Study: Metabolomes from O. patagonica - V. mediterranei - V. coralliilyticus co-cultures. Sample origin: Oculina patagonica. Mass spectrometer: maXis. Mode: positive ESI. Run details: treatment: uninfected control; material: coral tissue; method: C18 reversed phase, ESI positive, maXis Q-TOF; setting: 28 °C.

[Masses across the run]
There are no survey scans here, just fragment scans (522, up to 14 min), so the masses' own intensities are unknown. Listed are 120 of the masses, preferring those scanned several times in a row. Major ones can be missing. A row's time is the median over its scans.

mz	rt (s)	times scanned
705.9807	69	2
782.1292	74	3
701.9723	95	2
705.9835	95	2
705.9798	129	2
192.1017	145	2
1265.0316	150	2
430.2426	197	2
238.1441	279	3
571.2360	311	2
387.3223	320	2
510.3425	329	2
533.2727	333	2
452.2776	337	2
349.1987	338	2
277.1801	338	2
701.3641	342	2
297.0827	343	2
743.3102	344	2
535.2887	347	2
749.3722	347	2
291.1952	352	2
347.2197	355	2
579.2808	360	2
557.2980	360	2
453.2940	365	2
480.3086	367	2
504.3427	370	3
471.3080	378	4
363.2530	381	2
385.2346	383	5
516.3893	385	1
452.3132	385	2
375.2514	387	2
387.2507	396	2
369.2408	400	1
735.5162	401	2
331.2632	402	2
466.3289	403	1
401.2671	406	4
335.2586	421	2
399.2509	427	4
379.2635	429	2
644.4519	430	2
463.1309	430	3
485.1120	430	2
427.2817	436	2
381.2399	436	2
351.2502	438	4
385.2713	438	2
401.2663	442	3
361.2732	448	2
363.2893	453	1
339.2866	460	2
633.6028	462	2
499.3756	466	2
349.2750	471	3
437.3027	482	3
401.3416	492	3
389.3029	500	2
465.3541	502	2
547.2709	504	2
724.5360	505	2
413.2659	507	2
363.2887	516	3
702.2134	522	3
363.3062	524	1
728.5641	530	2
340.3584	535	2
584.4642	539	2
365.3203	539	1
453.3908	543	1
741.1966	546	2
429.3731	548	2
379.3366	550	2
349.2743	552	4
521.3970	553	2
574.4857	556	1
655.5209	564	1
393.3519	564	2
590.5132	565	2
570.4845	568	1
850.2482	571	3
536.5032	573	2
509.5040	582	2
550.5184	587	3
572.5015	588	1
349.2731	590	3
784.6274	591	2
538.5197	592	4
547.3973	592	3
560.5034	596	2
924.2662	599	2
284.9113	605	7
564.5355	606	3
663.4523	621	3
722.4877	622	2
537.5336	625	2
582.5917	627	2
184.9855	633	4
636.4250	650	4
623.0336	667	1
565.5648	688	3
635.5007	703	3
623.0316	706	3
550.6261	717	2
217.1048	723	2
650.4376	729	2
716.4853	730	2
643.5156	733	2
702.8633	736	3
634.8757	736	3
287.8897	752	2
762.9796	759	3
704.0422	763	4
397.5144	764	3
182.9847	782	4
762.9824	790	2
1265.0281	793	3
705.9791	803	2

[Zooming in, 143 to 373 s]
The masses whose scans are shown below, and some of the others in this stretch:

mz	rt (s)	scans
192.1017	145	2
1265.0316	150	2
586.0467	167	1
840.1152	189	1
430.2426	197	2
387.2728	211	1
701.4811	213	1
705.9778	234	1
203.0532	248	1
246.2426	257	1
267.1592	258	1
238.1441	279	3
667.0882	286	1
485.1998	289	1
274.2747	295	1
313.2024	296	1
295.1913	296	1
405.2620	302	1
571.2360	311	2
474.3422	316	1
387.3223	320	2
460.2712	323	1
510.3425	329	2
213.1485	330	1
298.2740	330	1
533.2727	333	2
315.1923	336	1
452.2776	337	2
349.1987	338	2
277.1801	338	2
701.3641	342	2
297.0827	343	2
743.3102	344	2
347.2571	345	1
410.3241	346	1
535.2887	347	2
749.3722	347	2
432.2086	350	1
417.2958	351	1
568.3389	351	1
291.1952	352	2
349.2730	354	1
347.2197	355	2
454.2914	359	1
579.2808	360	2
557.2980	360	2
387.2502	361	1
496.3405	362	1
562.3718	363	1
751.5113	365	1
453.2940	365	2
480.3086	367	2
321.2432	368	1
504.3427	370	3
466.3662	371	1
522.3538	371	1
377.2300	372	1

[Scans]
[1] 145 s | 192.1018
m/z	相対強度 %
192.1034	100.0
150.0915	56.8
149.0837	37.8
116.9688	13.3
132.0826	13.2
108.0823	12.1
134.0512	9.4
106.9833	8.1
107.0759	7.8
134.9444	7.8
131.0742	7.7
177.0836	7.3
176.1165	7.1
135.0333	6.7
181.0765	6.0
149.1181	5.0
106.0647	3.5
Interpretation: Fragments: 150.0915 C9H12NO+, 106.0647 C7H8N+. The ion is C11H14NO2+.

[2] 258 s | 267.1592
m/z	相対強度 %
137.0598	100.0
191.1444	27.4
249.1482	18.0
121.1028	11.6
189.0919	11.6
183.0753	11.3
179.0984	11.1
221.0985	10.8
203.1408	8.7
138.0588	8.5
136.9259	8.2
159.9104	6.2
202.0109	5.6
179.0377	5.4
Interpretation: Fragments: 249.1482 C15H21O3+, 191.1444 C13H19O+, 189.0919 C12H13O2+, 137.0598 C8H9O2+. The ion is C15H23O4+.

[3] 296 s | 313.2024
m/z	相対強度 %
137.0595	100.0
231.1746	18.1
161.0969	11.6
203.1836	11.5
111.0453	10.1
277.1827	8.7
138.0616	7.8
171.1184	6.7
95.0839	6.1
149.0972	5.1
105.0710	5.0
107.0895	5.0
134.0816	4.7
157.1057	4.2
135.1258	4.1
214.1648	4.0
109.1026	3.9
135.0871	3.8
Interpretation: Best ion formula, uncertain: C17H29O5+. Another ion of the same compound would help confirm this.

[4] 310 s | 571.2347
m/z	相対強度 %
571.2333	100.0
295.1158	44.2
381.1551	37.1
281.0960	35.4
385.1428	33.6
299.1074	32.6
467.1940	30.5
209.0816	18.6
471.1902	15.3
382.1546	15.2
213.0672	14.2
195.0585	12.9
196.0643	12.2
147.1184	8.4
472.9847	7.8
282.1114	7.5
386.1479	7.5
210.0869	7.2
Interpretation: Likely formula C25H40O13 ([M+Na]+, ion C25H40NaO13+). A better scan would help confirm this.
Chance of each structure for C25H40O13 [M+Na]+:
- COC(=O)CC(C)OC(=O)CC(C)OC(=O)CC(C)OC(=O)CC(C)OC(=O)CC(C)OC(=O)CC(C)O (in silico) 0.16
- CCC(O)C(=O)OC(CC)C(=O)OC(CC)C(=O)OC(CC)C(=O)OC(CC)C(=O)OC(CC)C(=O)OC 0.03
- not listed 0.81

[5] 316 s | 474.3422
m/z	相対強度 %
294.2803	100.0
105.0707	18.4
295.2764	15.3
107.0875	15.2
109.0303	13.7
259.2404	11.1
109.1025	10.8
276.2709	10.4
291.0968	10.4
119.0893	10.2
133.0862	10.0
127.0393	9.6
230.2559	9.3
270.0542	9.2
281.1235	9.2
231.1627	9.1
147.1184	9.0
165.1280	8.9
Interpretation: Losses from the precursor: C6H12O6 to 294.2803. Assigned ions: 294.2803 C19H36NO+, 276.2709 C19H34N+, 259.2404 C19H31+, 127.0393 C6H7O3+, 109.1025 C8H13+, 105.0707 C8H9+. Best ion formula, uncertain: C25H48NO7+.

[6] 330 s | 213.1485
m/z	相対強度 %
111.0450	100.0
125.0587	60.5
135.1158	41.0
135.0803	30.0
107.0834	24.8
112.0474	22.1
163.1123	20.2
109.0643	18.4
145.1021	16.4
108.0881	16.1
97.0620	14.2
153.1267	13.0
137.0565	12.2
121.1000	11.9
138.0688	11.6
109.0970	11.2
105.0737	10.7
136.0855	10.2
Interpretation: Losses from the precursor: C2H4O2 to 153.1267. Fragment formulas: 125.0587 C7H9O2+, 111.0450 C6H7O2+. Likely formula C12H20O3 ([M+H]+, ion C12H21O3+).

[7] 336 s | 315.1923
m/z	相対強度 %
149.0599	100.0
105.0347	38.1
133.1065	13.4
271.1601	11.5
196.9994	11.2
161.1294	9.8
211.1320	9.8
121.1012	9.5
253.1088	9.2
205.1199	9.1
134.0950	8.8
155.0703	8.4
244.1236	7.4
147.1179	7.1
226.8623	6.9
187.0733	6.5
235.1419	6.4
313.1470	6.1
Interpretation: Small ions: 147.1179 C11H15+, 121.1012 C9H13+. Tentative formulas, best first: C15H27N2O5+, score 0.13. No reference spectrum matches.

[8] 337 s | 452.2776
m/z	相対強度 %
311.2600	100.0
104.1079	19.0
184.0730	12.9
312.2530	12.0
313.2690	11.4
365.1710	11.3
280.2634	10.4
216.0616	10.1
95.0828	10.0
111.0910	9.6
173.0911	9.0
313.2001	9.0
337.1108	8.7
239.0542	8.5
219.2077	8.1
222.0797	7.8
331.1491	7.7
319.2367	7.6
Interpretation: Assigned ions: 365.1710 C16H30O7P+, 312.2530 C18H34NO3+, 311.2600 C19H35O3+, 280.2634 C18H34NO+, 184.0730 C5H15NO4P+, 104.1079 C5H14NO+. The ion is C21H43NO7P+. Class: Glycerophospholipids.

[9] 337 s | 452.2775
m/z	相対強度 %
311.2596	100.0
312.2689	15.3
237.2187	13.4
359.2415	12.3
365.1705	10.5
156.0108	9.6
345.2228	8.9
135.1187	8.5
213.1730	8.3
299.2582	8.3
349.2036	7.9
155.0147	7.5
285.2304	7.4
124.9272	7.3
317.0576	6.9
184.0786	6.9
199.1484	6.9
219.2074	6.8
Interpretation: Assigned ions: 365.1705 C16H30O7P+, 311.2596 C19H35O3+, 299.2582 C18H35O3+, 199.1484 C15H19+. The ion is C21H43NO7P+. Class: Glycerophospholipids.

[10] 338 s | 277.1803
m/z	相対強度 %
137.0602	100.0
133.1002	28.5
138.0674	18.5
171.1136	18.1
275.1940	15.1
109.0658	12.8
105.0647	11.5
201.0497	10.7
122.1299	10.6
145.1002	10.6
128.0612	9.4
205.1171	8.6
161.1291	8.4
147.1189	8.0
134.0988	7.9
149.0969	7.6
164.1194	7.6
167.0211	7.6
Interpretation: Assigned product ions: 137.0602 C8H9O2+, 133.1002 C10H13+. The ion is C17H25O3+.

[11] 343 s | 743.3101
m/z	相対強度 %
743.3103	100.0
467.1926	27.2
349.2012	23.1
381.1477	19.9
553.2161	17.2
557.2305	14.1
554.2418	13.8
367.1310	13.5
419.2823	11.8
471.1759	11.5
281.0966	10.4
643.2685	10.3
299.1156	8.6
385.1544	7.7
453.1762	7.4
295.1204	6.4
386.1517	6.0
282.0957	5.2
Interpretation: Likely formula C33H52O17 ([M+Na]+, ion C33H52NaO17+). A better scan would help confirm this.
Chance of each structure for C33H52O17 [M+Na]+:
- COC(=O)CC(C)OC(=O)CC(C)OC(=O)CC(C)OC(=O)CC(C)OC(=O)CC(C)OC(=O)CC(C)OC(=O)CC(C)OC(=O)CC(C)O (in silico) 0.14
- not listed 0.86

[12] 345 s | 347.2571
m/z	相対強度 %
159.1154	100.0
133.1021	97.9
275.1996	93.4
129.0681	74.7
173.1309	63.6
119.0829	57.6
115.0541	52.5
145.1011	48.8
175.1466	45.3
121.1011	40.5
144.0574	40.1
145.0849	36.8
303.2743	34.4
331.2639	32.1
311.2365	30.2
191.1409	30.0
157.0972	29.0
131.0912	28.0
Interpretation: Losses from the precursor: 2 H2O to 311.2365. Peaks explained: 275.1996 C18H27O2+, 145.1011 C11H13+, 133.1021 C10H13+, 115.0541 C9H7+. The ion is C22H35O3+.

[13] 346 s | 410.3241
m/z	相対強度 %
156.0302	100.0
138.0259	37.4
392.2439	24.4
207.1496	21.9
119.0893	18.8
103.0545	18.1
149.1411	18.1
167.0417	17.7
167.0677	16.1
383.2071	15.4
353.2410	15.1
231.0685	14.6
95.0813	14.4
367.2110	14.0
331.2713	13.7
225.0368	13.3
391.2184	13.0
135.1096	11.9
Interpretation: Small ions: 149.1411 C5H17N4O+, 103.0545 C8H7+. Formula: undetermined. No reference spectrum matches.

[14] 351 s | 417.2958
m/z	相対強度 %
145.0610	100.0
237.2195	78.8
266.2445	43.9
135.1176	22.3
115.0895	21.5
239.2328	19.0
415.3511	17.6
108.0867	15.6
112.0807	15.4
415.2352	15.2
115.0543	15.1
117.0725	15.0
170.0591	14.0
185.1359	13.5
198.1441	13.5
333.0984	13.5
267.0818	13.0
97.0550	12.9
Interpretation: Small ions: 135.1176 C10H15+, 115.0543 C9H7+. Formula: undetermined. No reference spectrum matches.

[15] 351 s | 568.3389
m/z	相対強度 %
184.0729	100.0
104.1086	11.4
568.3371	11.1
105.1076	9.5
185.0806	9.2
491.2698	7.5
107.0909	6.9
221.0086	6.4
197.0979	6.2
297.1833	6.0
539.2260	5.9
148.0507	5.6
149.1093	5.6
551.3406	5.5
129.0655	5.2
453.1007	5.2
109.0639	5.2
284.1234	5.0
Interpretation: Fragments: 197.0979 C14H13O+, 185.0806 C9H13O4+, 184.0729 C5H15NO4P+, 109.0639 C7H9O+. Likely the lipid LPC 22:6 (C30H50NO7P, [M+H]+).

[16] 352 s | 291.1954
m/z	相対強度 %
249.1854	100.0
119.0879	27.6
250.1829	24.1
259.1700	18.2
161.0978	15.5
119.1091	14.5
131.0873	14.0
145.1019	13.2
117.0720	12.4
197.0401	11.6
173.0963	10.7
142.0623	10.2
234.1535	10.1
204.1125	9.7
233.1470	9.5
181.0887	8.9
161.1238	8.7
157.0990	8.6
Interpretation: Assigned product ions: 259.1700 C17H23O2+, 249.1854 C16H25O2+, 173.0963 C12H13O+, 145.1019 C11H13+. The ion is C18H27O3+.

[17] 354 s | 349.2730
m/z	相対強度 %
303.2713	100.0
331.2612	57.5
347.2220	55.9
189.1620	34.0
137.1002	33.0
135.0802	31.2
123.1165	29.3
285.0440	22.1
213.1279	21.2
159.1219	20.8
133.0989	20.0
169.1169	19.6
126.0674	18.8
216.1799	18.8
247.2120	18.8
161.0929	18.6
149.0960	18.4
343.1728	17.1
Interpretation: Losses from the precursor: H2O to 331.2612. Peaks explained: 331.2612 C22H35O2+, 149.0960 C10H13O+, 135.0802 C9H11O+, 123.1165 C9H15+. The ion is C22H37O3+. Much of the strong signal is not assigned to this ion.

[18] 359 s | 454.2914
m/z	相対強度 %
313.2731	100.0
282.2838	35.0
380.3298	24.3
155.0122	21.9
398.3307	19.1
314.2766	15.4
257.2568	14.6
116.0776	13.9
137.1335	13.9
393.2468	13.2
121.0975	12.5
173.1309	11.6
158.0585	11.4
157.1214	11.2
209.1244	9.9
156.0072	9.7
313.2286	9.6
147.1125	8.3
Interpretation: Assigned ions: 313.2731 C19H37O3+, 158.0585 C3H13NO4P+, 157.1214 C9H17O2+, 137.1335 C10H17+. Lipid: LPE 16:0 (C21H44NO7P, [M+H]+).

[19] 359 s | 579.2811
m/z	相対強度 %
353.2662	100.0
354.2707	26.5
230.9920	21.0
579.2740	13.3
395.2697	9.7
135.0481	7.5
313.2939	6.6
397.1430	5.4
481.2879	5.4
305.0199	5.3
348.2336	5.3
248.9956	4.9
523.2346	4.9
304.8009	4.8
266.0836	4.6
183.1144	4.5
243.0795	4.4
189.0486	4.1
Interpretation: Peaks explained: 313.2939 C20H41S+, 135.0481 C5H11O2S+. A weak lead: SQMG 16:0, C25H48O11S, [M+Na]+.

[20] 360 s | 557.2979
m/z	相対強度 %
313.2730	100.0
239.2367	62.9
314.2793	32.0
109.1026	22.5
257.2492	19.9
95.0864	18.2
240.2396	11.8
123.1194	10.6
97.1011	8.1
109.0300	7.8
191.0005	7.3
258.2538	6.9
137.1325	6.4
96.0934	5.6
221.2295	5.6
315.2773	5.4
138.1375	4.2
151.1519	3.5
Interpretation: Elutes with scan 19, and the two masses fit one molecule, C25H48O11S, as [M+Na]+ there and [M+H]+ here. Peaks explained: 313.2730 C19H37O3+, 257.2492 C16H33O2+, 239.2367 C16H31O+, 109.1026 C8H13+, 97.1011 C7H13+, 95.0864 C7H11+. A weak lead: SQMG 16:0, C25H48O11S, [M+H]+.

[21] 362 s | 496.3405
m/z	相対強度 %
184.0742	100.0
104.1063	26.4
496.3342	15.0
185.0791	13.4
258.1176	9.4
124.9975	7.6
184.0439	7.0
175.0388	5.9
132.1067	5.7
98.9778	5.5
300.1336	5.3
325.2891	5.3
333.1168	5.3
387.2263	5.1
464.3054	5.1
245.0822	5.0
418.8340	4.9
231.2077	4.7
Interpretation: LPC 16:0, C24H50NO7P, [M+H]+; lysophosphatidylcholine by its class-specific fragments.

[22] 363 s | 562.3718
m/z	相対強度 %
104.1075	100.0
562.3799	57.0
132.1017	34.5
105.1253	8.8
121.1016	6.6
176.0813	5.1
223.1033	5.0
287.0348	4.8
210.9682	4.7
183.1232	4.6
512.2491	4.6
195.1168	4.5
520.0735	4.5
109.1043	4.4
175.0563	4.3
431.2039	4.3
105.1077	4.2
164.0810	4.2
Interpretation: Small ions: 121.1016 C9H13+, 104.1075 C5H14NO+. Often a marker: 104.1075 (choline); isomers are possible. Formula: undetermined. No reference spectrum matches.

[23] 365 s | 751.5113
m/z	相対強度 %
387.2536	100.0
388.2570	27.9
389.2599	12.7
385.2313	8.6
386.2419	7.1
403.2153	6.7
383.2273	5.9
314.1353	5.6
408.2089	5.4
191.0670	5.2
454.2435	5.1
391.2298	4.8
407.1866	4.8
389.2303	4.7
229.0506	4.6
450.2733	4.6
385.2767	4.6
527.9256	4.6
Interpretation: Best ion formula, uncertain: C44H72NaO8+. A better scan would help confirm this.

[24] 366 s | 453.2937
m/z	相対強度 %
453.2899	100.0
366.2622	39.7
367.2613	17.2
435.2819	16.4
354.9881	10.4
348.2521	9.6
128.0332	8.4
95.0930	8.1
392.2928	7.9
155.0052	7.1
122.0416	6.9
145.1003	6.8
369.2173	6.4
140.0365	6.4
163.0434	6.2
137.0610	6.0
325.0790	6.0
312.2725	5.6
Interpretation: Losses from the precursor: H2O to 435.2819. Likely formula C22H42N2O6 ([M+Na]+, ion C22H42N2NaO6+). Another ion of the same compound would help confirm this.

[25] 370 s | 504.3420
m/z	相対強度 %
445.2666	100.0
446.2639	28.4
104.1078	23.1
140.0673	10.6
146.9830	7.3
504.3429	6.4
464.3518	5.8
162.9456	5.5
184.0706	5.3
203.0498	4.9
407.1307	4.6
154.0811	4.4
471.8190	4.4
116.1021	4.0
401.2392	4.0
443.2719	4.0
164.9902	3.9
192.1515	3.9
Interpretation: Likely formula C24H52NO6P ([M+Na]+, ion C24H52NNaO6P+). Class: Glycerophospholipids.

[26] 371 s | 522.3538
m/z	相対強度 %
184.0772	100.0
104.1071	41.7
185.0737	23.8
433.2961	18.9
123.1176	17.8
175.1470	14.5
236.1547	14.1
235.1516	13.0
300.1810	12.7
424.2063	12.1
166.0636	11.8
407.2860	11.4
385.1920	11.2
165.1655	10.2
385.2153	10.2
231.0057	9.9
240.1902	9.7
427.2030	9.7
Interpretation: Fragment formulas: 184.0772 C12H10NO+, 123.1176 C9H15+, 104.1071 C5H14NO+. The ion is C26H53NO7P+.

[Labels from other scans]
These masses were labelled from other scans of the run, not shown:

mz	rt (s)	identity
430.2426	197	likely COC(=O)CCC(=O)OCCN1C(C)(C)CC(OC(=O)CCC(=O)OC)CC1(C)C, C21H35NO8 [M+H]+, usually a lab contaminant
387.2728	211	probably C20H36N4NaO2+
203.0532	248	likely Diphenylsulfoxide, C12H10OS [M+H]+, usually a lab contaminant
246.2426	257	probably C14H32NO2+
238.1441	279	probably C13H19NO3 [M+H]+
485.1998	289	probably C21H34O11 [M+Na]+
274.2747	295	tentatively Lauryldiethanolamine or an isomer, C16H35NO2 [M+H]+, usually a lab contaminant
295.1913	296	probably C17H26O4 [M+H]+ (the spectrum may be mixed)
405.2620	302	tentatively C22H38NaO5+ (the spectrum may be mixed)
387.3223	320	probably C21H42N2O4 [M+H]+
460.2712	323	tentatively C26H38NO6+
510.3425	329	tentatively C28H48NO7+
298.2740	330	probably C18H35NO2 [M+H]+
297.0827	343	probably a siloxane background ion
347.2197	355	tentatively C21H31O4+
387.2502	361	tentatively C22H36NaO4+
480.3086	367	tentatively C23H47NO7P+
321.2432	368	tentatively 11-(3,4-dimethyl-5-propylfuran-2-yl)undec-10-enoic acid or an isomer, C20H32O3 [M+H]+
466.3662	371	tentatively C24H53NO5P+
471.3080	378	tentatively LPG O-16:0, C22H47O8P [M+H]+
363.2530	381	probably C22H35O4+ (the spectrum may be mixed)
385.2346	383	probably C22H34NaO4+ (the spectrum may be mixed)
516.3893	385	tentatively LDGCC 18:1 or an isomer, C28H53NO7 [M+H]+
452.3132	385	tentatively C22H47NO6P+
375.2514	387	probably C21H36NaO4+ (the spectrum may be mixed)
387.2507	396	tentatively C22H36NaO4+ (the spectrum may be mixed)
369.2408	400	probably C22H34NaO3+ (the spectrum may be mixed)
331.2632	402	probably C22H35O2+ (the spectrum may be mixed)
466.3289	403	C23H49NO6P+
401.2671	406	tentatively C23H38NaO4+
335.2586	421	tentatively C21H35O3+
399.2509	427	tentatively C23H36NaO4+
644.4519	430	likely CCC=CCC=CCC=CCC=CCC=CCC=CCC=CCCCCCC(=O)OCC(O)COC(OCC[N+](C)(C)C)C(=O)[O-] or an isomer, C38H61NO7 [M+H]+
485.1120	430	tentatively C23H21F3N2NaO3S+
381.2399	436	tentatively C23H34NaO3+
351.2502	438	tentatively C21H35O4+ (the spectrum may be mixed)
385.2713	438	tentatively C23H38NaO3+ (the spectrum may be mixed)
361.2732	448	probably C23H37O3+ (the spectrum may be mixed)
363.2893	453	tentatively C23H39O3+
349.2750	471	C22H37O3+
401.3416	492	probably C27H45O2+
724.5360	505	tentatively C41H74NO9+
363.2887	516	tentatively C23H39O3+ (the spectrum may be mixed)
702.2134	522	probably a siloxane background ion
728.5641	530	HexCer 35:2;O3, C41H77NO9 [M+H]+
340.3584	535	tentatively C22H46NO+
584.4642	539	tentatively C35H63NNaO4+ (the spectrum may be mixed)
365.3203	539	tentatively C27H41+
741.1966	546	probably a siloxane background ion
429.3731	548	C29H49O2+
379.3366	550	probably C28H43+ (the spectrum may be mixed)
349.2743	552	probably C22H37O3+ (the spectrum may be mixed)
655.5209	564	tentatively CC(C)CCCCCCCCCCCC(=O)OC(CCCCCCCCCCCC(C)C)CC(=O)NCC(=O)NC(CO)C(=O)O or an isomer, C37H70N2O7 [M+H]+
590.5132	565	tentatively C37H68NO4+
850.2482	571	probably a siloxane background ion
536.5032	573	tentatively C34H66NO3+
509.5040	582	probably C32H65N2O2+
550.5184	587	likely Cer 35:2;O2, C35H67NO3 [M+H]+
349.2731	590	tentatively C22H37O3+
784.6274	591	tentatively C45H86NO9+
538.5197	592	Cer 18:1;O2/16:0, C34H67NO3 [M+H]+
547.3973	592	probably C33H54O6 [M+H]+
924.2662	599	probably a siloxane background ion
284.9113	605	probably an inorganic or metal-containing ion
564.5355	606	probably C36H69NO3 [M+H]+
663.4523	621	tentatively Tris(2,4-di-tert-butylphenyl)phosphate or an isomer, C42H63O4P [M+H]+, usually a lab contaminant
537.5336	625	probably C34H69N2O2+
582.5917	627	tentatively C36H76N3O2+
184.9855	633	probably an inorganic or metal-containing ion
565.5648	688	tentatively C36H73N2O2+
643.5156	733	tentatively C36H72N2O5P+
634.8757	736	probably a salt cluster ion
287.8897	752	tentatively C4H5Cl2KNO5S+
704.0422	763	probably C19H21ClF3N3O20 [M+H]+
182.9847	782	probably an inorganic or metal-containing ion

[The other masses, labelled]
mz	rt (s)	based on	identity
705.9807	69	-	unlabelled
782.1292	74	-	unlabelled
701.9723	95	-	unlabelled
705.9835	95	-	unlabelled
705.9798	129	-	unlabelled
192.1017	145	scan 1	C11H14NO2+
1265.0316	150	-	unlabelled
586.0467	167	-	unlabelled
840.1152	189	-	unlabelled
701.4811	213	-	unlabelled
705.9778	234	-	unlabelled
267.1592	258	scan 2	C15H23O4+
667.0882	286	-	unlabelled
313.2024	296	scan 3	tentatively C17H29O5+
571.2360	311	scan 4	probably C25H40O13 [M+Na]+
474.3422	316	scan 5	tentatively C25H48NO7+
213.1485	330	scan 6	probably C12H20O3 [M+H]+
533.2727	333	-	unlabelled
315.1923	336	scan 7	unlabelled
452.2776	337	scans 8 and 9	C21H43NO7P+
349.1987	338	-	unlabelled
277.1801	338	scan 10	C17H25O3+
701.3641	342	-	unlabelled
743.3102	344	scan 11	probably C33H52O17 [M+Na]+
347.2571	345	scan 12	probably C22H35O3+
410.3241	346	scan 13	unlabelled
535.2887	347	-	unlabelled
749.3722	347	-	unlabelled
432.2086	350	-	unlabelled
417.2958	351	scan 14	unlabelled
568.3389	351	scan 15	likely LPC 22:6, C30H50NO7P [M+H]+
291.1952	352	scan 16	C18H27O3+
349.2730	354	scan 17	probably C22H37O3+ (the spectrum may be mixed)
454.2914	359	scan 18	LPE 16:0, C21H44NO7P [M+H]+
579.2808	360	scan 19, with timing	probably [M+Na]+ of the molecule that gives 557.2980 (tentatively SQMG 16:0)
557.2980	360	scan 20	tentatively SQMG 16:0, C25H48O11S [M+H]+
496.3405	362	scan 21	LPC 16:0, C24H50NO7P [M+H]+
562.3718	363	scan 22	unlabelled
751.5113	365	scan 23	tentatively C44H72NaO8+
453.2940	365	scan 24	probably C22H42N2O6 [M+Na]+
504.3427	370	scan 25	probably C24H52NO6P [M+Na]+
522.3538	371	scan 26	C26H53NO7P+
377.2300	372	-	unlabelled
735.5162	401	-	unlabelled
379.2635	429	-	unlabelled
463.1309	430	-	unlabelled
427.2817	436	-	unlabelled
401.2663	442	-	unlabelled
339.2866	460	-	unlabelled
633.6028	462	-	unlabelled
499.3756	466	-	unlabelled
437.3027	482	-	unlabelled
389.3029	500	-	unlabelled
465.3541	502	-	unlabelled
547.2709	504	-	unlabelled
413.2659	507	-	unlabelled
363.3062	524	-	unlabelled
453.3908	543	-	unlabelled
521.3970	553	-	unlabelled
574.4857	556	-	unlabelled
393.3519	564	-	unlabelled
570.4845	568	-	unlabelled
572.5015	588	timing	probably [M+Na]+ of the molecule that gives 550.5184 (likely Cer 35:2;O2)
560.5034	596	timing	probably [M+Na]+ of the molecule that gives 538.5197 (Cer 18:1;O2/16:0)
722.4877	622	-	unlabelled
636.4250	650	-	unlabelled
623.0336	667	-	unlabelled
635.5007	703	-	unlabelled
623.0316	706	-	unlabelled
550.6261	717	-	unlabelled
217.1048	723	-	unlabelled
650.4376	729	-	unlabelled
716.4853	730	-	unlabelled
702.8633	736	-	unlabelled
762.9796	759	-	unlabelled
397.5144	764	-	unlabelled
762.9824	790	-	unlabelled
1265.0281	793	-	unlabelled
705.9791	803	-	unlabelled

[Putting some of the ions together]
- At 360 s, 2 masses probably come from one molecule, tentatively SQMG 16:0 (C25H48O11S): 557.2980 [M+H]+ and 579.2808 [M+Na]+.
- At 587 s, 2 masses probably come from one molecule, likely Cer 35:2;O2 (C35H67NO3): 550.5184 [M+H]+ and 572.5015 [M+Na]+.
- At 592 s, 2 masses probably come from one molecule, Cer 18:1;O2/16:0 (C34H67NO3): 538.5197 [M+H]+ and 560.5034 [M+Na]+.